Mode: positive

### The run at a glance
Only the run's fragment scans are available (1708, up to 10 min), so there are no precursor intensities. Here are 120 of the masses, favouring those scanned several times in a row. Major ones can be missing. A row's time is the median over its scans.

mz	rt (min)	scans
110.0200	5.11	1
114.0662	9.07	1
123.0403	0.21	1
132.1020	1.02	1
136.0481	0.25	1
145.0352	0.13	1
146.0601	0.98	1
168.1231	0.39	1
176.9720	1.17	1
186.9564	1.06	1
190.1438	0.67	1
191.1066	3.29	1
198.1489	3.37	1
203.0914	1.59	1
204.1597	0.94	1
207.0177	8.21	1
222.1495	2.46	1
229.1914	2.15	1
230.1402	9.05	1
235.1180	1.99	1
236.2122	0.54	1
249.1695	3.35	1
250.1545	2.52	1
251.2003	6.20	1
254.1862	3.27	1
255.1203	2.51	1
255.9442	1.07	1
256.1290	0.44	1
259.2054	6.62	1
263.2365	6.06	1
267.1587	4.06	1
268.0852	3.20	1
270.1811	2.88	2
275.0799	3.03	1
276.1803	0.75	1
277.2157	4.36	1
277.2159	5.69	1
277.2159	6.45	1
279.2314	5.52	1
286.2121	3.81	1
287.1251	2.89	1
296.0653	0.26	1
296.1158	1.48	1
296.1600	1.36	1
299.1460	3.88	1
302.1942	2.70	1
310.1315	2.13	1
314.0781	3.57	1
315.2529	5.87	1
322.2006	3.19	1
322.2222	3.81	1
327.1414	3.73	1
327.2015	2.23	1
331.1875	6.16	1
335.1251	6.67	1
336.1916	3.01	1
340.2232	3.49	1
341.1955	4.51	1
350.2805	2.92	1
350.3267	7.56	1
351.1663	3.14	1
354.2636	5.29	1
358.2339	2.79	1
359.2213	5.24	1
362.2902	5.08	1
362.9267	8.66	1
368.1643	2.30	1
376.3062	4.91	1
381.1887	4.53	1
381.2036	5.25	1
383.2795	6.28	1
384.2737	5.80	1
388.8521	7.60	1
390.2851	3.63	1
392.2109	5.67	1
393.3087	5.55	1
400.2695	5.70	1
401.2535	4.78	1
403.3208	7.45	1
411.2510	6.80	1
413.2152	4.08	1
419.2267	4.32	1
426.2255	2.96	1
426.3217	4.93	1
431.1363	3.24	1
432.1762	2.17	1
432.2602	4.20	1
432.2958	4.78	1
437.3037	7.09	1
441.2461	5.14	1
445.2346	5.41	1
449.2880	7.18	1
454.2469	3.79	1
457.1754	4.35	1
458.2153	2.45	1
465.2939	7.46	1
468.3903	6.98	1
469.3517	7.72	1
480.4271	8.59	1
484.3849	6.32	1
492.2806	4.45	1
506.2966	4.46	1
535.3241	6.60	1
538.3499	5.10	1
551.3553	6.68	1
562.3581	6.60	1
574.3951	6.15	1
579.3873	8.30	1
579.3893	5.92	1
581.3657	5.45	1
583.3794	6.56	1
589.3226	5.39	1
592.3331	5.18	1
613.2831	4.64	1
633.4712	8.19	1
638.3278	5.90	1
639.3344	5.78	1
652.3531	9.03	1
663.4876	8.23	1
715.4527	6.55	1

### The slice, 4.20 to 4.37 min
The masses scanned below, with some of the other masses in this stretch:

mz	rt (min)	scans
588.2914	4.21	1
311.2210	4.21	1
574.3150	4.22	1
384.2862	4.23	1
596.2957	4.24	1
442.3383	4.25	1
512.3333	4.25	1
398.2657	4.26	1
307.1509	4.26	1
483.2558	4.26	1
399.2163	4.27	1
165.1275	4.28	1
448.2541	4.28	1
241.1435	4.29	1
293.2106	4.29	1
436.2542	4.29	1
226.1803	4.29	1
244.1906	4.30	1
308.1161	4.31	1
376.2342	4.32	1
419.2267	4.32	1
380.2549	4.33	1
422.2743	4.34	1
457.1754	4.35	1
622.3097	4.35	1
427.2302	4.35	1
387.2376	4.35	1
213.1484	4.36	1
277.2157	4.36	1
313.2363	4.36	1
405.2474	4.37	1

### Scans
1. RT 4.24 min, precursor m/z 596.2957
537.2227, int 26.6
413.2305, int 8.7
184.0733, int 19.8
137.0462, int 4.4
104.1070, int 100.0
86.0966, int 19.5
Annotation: Ion C28H48NNaO9P+, likely [M+Na]+ of C28H48NO9P; structure open.
Peaks:
- 86.0966: C5H12N+
- 104.1070: C5H14NO+
- 537.2227: C25H39NaO9P+ loss of C3H9N

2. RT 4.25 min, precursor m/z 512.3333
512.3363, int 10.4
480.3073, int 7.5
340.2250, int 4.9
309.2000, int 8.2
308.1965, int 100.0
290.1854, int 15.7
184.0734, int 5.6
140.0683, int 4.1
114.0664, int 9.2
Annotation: Tentative composition C24H51NO8P+. This spectrum alone may not be enough to confirm it.

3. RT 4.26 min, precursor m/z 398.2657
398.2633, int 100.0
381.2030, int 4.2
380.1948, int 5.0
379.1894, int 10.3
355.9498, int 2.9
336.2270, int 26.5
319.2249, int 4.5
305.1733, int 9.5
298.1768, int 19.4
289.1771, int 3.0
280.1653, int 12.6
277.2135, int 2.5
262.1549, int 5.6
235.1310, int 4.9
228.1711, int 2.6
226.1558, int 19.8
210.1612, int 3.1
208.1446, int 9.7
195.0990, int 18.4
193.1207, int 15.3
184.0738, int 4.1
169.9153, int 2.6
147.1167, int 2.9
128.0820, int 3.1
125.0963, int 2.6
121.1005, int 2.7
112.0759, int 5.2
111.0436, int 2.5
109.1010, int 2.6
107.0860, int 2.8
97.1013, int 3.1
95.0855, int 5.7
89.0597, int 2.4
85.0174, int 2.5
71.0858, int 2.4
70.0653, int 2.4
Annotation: Fragments with one fitting formula: 147.1167 C11H15+, 125.0963 C8H13O+, 121.1005 C9H13+, 112.0759 C6H10NO+, 109.1010 C8H13+, 107.0860 C8H11+, 97.1013 C7H13+, 95.0855 C7H11+, 89.0597 C4H9O2+, 71.0858 C5H11+, 70.0653 C4H8N+. No confident formula. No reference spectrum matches.

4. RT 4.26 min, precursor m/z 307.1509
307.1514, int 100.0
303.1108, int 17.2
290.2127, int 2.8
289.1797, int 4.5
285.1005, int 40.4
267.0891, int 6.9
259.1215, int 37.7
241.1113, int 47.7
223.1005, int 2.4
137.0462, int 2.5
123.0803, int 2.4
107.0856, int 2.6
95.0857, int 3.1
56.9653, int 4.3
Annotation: Tentative composition C15H24NaO5+. This spectrum alone may not be enough to confirm it. Some main peaks are unassigned, so the spectrum may be mixed.

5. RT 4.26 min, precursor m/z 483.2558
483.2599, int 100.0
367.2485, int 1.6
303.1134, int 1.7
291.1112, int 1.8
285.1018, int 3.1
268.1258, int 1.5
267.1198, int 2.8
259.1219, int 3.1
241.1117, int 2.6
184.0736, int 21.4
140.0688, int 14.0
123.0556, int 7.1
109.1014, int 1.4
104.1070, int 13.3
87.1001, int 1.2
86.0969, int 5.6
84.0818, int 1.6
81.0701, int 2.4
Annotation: Fragments with one fitting formula: 123.0556 C6H7N2O+, 109.1014 C8H13+, 104.1070 C5H14NO+, 86.0969 C5H12N+, 81.0701 C6H9+. No confident formula. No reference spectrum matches.

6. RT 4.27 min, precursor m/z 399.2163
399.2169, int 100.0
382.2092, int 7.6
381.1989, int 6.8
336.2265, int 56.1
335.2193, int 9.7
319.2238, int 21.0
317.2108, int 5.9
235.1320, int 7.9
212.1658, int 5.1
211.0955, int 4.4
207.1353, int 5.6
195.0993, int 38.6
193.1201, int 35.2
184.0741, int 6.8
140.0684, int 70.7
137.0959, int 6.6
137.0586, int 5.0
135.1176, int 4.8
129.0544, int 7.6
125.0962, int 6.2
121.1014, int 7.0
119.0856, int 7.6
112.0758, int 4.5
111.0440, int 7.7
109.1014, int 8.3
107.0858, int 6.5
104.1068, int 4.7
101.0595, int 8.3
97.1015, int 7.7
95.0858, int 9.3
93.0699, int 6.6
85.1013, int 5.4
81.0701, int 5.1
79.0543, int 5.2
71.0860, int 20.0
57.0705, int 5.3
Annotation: Fragments with one fitting formula: 135.1176 C10H15+, 125.0962 C8H13O+, 121.1014 C9H13+, 119.0856 C9H11+, 112.0758 C6H10NO+, 109.1014 C8H13+, 107.0858 C8H11+, 104.1068 C5H14NO+, 97.1015 C7H13+, 95.0858 C7H11+, 93.0699 C7H9+, 85.1013 C6H13+, 81.0701 C6H9+, 79.0543 C6H7+, 71.0860 C5H11+, 57.0705 C4H9+. No confident formula. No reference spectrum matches.

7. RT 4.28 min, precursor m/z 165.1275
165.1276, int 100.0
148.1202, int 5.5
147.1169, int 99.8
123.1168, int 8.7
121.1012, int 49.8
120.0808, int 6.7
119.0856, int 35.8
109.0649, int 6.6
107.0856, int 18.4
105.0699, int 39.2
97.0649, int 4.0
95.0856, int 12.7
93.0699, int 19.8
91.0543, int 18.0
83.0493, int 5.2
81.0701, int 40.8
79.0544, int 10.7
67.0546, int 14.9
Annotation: The ion is C11H17O+. Likely class: Organooxygen compounds.
Peaks:
- 67.0546: C5H7+ loss of C6H10O
- 79.0544: C6H7+ loss of C5H10O
- 81.0701: C6H9+ loss of C5H8O
- 83.0493: C5H7O+ loss of C6H10
- 91.0543: C7H7+ loss of C4H10O
- 93.0699: C7H9+ loss of C4H8O
- 95.0856: C7H11+ loss of C4H6O
- 97.0649: C6H9O+ loss of C5H8
- 105.0699: C8H9+ loss of C3H8O
- 107.0856: C8H11+ loss of C3H6O
- 109.0649: C7H9O+ loss of C4H8
- 119.0856: C9H11+ loss of C2H6O
- 121.1012: C9H13+ loss of C2H4O
- 123.1168: C9H15+ loss of C2H2O
- 147.1169: C11H15+ loss of H2O
- 165.1276: precursor

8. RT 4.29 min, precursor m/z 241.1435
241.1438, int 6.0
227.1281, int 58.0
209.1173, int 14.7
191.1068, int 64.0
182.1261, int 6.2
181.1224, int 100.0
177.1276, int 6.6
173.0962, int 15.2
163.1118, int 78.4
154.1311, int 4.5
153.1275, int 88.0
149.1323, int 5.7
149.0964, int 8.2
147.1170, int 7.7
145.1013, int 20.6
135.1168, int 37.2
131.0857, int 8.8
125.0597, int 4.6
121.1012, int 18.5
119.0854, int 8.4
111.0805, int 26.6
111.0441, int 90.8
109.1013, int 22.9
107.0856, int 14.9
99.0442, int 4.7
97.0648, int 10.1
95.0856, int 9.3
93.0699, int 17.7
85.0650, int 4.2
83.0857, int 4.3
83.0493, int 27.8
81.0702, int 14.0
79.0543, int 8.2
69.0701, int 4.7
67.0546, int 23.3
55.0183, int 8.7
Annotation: Ion C13H21O4+, likely [M+H]+ of C13H20O4; structure open.
Peaks:
- 55.0183: C3H3O+
- 67.0546: C5H7+
- 69.0701: C5H9+
- 79.0543: C6H7+
- 81.0702: C6H9+
- 83.0493: C5H7O+
- 83.0857: C6H11+
- 85.0650: C5H9O+
- 93.0699: C7H9+
- 95.0856: C7H11+
- 97.0648: C6H9O+
- 99.0442: C5H7O2+
- 107.0856: C8H11+
- 109.1013: C8H13+
- 111.0441: C6H7O2+
- 111.0805: C7H11O+
- 119.0854: C9H11+
- 121.1012: C9H13+
- 125.0597: C7H9O2+
- 131.0857: C10H11+
- 135.1168: C10H15+
- 145.1013: C11H13+
- 147.1170: C11H15+ loss of C2H6O4
- 149.0964: C10H13O+ loss of C3H8O3
- 149.1323: C11H17+ loss of C2H4O4
- 153.1275: C10H17O+ loss of C3H4O3
- 163.1118: C11H15O+ loss of C2H6O3
- 173.0962: C12H13O+
- 177.1276: C12H17O+ loss of CH2O2 + H2O
- 181.1224: C11H17O2+ loss of C2H4O2
- 191.1068: C12H15O2+
- 209.1173: C12H17O3+ loss of CH4O
- 227.1281: C12H19O4+ loss of CH2
- 241.1438: precursor
Chance of each structure for C13H20O4 [M+H]+:
- 0.09 methyl 7-(3-hydroxy-5-oxocyclopenten-1-yl)heptanoate, COC(=O)CCCCCCC1=CC(O)CC1=O
- 0.09 methyl 7-(2,5-dioxocyclopentyl)heptanoate, COC(=O)CCCCCCC1C(=O)CCC1=O
- 0.04 methyl 7-(2-methyl-5-oxo-2H-furan-4-yl)heptanoate, COC(=O)CCCCCCC1=CC(C)OC1=O
- 0.04 methyl 7-(4-hydroxy-5-oxocyclopenten-1-yl)heptanoate, COC(=O)CCCCCCC1=CCC(O)C1=O
- 0.74 not listed

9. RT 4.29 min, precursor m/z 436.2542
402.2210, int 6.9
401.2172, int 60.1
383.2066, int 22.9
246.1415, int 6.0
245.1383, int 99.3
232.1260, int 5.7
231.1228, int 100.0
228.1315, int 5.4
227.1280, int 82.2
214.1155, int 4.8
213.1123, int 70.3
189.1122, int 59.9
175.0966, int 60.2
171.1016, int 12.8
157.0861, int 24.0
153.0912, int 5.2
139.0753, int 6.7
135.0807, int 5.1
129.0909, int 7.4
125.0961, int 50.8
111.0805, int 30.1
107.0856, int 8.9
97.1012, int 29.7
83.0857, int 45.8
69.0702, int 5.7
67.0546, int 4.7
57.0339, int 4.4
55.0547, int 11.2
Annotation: Tentative composition C20H38NO9+.
Peaks:
- 55.0547: C4H7+
- 57.0339: C3H5O+
- 67.0546: C5H7+
- 69.0702: C5H9+
- 83.0857: C6H11+
- 97.1012: C7H13+
- 107.0856: C8H11+
- 111.0805: C7H11O+
- 125.0961: C8H13O+
- 129.0909: C7H13O2+
- 135.0807: C9H11O+
- 139.0753: C8H11O2+
- 153.0912: C9H13O2+
- 157.0861: C8H13O3+
- 171.1016: C9H15O3+
- 175.0966: C8H15O4+
- 189.1122: C9H17O4+
- 213.1123: C11H17O4+
- 227.1280: C12H19O4+
- 231.1228: C11H19O5+
- 245.1383: C12H21O5+
- 383.2066: C20H31O7+ loss of 2 H2O + NH3
- 401.2172: C20H33O8+ loss of H2O + NH3

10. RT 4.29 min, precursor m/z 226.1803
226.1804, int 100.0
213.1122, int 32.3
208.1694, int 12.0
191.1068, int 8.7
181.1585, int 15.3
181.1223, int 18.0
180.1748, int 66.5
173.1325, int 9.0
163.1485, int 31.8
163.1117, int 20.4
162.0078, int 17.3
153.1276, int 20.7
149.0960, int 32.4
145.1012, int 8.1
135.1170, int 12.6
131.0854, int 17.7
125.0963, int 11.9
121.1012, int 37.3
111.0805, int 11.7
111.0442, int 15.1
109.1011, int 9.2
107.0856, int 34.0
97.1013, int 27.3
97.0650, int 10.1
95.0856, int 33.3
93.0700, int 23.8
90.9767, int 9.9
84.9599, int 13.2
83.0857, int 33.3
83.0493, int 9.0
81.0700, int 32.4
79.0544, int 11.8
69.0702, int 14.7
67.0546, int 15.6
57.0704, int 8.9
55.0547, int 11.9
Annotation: The ion is C13H24NO2+.
Peaks:
- 55.0547: C4H7+
- 57.0704: C4H9+
- 67.0546: C5H7+
- 69.0702: C5H9+
- 79.0544: C6H7+
- 81.0700: C6H9+
- 83.0493: C5H7O+
- 83.0857: C6H11+
- 93.0700: C7H9+
- 95.0856: C7H11+
- 97.0650: C6H9O+
- 97.1013: C7H13+
- 107.0856: C8H11+
- 109.1011: C8H13+
- 111.0442: C6H7O2+
- 111.0805: C7H11O+
- 121.1012: C9H13+
- 125.0963: C8H13O+
- 131.0854: C10H11+
- 135.1170: C10H15+ loss of C3H9NO2
- 145.1012: C11H13+
- 149.0960: C10H13O+
- 153.1276: C10H17O+ loss of C3H7NO
- 163.1117: C11H15O+
- 163.1485: C12H19+ loss of CH5NO2
- 173.1325: C13H17+ loss of 2 H2O + NH3
- 180.1748: C12H22N+ loss of CH2O2
- 181.1223: C11H17O2+ loss of C2H7N
- 181.1585: C12H21O+ loss of CH3NO
- 208.1694: C13H22NO+ loss of H2O
- 226.1804: precursor

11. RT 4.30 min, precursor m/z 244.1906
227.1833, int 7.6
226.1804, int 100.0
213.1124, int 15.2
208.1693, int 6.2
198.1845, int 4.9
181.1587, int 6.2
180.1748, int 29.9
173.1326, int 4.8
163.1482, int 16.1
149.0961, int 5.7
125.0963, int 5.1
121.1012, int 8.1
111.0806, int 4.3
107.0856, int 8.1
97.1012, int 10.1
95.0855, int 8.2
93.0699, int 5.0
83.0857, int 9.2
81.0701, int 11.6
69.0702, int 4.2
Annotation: Ion C13H26NO3+, likely [M+H]+ of C13H25NO3; structure open.
Peaks:
- 69.0702: C5H9+
- 81.0701: C6H9+
- 83.0857: C6H11+
- 93.0699: C7H9+
- 95.0855: C7H11+
- 97.1012: C7H13+
- 107.0856: C8H11+
- 111.0806: C7H11O+
- 121.1012: C9H13+
- 125.0963: C8H13O+
- 149.0961: C10H13O+
- 163.1482: C12H19+
- 173.1326: C13H17+
- 180.1748: C12H22N+ loss of CH2O2 + H2O
- 181.1587: C12H21O+ loss of CH5NO2
- 198.1845: C12H24NO+ loss of CH2O2
- 208.1693: C13H22NO+ loss of 2 H2O
- 226.1804: C13H24NO2+ loss of H2O
Chance of each structure for C13H25NO3 [M+H]+:
- 0.21 13-amino-13-oxotridecanoic acid, NC(=O)CCCCCCCCCCCC(=O)O (in silico)
- 0.79 not listed

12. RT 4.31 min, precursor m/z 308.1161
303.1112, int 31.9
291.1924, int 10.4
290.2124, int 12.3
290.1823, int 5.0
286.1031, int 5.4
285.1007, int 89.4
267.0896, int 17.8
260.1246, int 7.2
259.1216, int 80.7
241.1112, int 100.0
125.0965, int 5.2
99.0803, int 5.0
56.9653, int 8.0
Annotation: Likely calcium adduct ion: CaC14H22NO4+.

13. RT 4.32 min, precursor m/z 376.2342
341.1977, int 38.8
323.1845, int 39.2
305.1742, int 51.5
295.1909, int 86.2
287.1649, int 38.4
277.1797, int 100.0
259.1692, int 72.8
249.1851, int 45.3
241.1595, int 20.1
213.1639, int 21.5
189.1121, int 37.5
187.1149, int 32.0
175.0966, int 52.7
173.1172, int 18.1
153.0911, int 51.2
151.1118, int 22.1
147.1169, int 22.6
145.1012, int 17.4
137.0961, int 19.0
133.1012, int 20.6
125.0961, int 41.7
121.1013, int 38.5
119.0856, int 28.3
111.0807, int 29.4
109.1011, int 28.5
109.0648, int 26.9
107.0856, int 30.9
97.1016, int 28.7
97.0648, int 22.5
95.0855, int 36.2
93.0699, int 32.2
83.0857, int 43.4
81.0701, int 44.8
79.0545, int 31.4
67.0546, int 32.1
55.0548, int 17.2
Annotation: Neutral losses: H2O + NH3 to 341.1977. Fragments with one fitting formula: 147.1169 C11H15+, 145.1012 C11H13+, 133.1012 C10H13+, 121.1013 C9H13+, 119.0856 C9H11+, 111.0807 C7H11O+, 109.1011 C8H13+, 107.0856 C8H11+, 97.1016 C7H13+, 95.0855 C7H11+, 93.0699 C7H9+, 83.0857 C6H11+, 81.0701 C6H9+, 79.0545 C6H7+, 67.0546 C5H7+, 55.0548 C4H7+. Ranked ion formulas (unconfirmed): C18H34NO7+, score 0.41. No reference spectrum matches.

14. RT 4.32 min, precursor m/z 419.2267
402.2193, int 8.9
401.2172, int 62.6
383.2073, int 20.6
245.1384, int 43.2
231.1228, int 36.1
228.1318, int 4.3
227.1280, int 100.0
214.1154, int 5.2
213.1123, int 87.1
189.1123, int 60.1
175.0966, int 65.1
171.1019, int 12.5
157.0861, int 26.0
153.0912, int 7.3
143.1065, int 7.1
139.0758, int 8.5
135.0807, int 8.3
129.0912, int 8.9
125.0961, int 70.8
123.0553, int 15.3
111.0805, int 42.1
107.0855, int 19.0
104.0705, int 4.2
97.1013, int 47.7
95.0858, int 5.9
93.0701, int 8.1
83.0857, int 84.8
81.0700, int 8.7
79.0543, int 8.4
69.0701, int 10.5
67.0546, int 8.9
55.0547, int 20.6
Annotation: Tentative composition C20H35O9+.
Peaks:
- 55.0547: C4H7+
- 67.0546: C5H7+
- 69.0701: C5H9+
- 79.0543: C6H7+
- 81.0700: C6H9+
- 83.0857: C6H11+
- 93.0701: C7H9+
- 95.0858: C7H11+
- 97.1013: C7H13+
- 107.0855: C8H11+
- 111.0805: C7H11O+
- 125.0961: C8H13O+
- 129.0912: C7H13O2+
- 135.0807: C9H11O+
- 139.0758: C8H11O2+
- 143.1065: C8H15O2+
- 153.0912: C9H13O2+
- 157.0861: C8H13O3+
- 171.1019: C9H15O3+
- 175.0966: C8H15O4+
- 189.1123: C9H17O4+
- 213.1123: C11H17O4+
- 227.1280: C12H19O4+
- 231.1228: C11H19O5+
- 245.1384: C12H21O5+
- 383.2073: C20H31O7+ loss of 2 H2O
- 401.2172: C20H33O8+ loss of H2O

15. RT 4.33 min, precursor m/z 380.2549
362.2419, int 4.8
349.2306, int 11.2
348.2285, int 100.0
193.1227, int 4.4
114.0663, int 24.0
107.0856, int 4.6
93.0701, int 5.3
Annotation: Neutral losses: CH4O to 348.2285. Ranked ion formulas (unconfirmed): C20H34N3O4+, score 0.56; C18H39NO5P+, score 0.20. The first would be C20H33N3O4 as [M+H]+. If C20H34N3O4+: assigned ions: 348.2285 C19H30N3O3+, 193.1227 C12H17O2+, 114.0663 C4H8N3O+, 107.0856 C8H11+, 93.0701 C7H9+. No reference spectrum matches.

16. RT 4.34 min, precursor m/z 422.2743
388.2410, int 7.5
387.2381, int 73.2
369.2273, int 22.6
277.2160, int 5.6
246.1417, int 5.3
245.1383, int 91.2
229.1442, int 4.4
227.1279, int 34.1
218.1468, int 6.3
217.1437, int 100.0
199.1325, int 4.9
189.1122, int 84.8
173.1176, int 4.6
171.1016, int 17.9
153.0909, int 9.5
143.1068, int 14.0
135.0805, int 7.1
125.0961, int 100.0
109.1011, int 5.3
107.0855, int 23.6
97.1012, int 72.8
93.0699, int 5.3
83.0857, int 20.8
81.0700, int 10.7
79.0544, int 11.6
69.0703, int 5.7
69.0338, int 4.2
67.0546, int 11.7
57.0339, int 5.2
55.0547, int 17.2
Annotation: Tentative composition C20H40NO8+.
Peaks:
- 55.0547: C4H7+
- 57.0339: C3H5O+
- 67.0546: C5H7+
- 69.0338: C4H5O+
- 69.0703: C5H9+
- 79.0544: C6H7+
- 81.0700: C6H9+
- 83.0857: C6H11+
- 93.0699: C7H9+
- 97.1012: C7H13+
- 107.0855: C8H11+
- 109.1011: C8H13+
- 125.0961: C8H13O+
- 135.0805: C9H11O+
- 143.1068: C8H15O2+
- 153.0909: C9H13O2+
- 171.1016: C9H15O3+
- 173.1176: C9H17O3+
- 189.1122: C9H17O4+
- 199.1325: C11H19O3+
- 217.1437: C11H21O4+
- 227.1279: C12H19O4+
- 229.1442: C12H21O4+
- 245.1383: C12H21O5+
- 277.2160: C18H29O2+
- 369.2273: C20H33O6+ loss of 2 H2O + NH3
- 387.2381: C20H35O7+ loss of H2O + NH3

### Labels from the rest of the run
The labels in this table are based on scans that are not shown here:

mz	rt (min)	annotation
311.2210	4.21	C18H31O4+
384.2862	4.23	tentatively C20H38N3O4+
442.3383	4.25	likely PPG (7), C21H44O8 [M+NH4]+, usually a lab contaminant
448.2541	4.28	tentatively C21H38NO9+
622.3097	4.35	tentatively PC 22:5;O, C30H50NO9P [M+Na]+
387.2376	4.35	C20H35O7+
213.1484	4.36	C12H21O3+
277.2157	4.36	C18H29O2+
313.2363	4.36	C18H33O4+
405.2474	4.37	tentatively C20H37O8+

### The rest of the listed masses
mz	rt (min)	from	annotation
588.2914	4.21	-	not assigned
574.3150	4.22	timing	probably [M+H]+ of the molecule that gives 596.2957 (C28H48NO9P)
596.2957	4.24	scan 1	probably C28H48NO9P [M+Na]+
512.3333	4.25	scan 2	tentatively C24H51NO8P+
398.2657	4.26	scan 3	not assigned
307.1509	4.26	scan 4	tentatively C15H24NaO5+ (the spectrum may be mixed)
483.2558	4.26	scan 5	not assigned
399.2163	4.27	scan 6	not assigned
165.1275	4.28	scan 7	C11H17O+
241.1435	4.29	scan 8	probably C13H20O4 [M+H]+
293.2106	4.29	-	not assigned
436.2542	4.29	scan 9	tentatively C20H38NO9+
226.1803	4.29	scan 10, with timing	probably [M+H-H2O]+ of the molecule that gives 244.1906 (C13H25NO3)
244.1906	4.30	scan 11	probably C13H25NO3 [M+H]+
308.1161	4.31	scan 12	probably a calcium adduct ion
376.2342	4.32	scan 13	not assigned
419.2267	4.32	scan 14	tentatively C20H35O9+
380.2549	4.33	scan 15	not assigned
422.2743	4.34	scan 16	tentatively C20H40NO8+
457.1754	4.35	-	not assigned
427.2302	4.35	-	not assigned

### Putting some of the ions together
- At 4.24 min, 2 masses probably come from one molecule, C28H48NO9P: 596.2957 [M+Na]+ and 574.3150 [M+H]+.
- At 4.30 min, 2 masses probably come from one molecule, C13H25NO3: 244.1906 [M+H]+ and 226.1803 [M+H-H2O]+.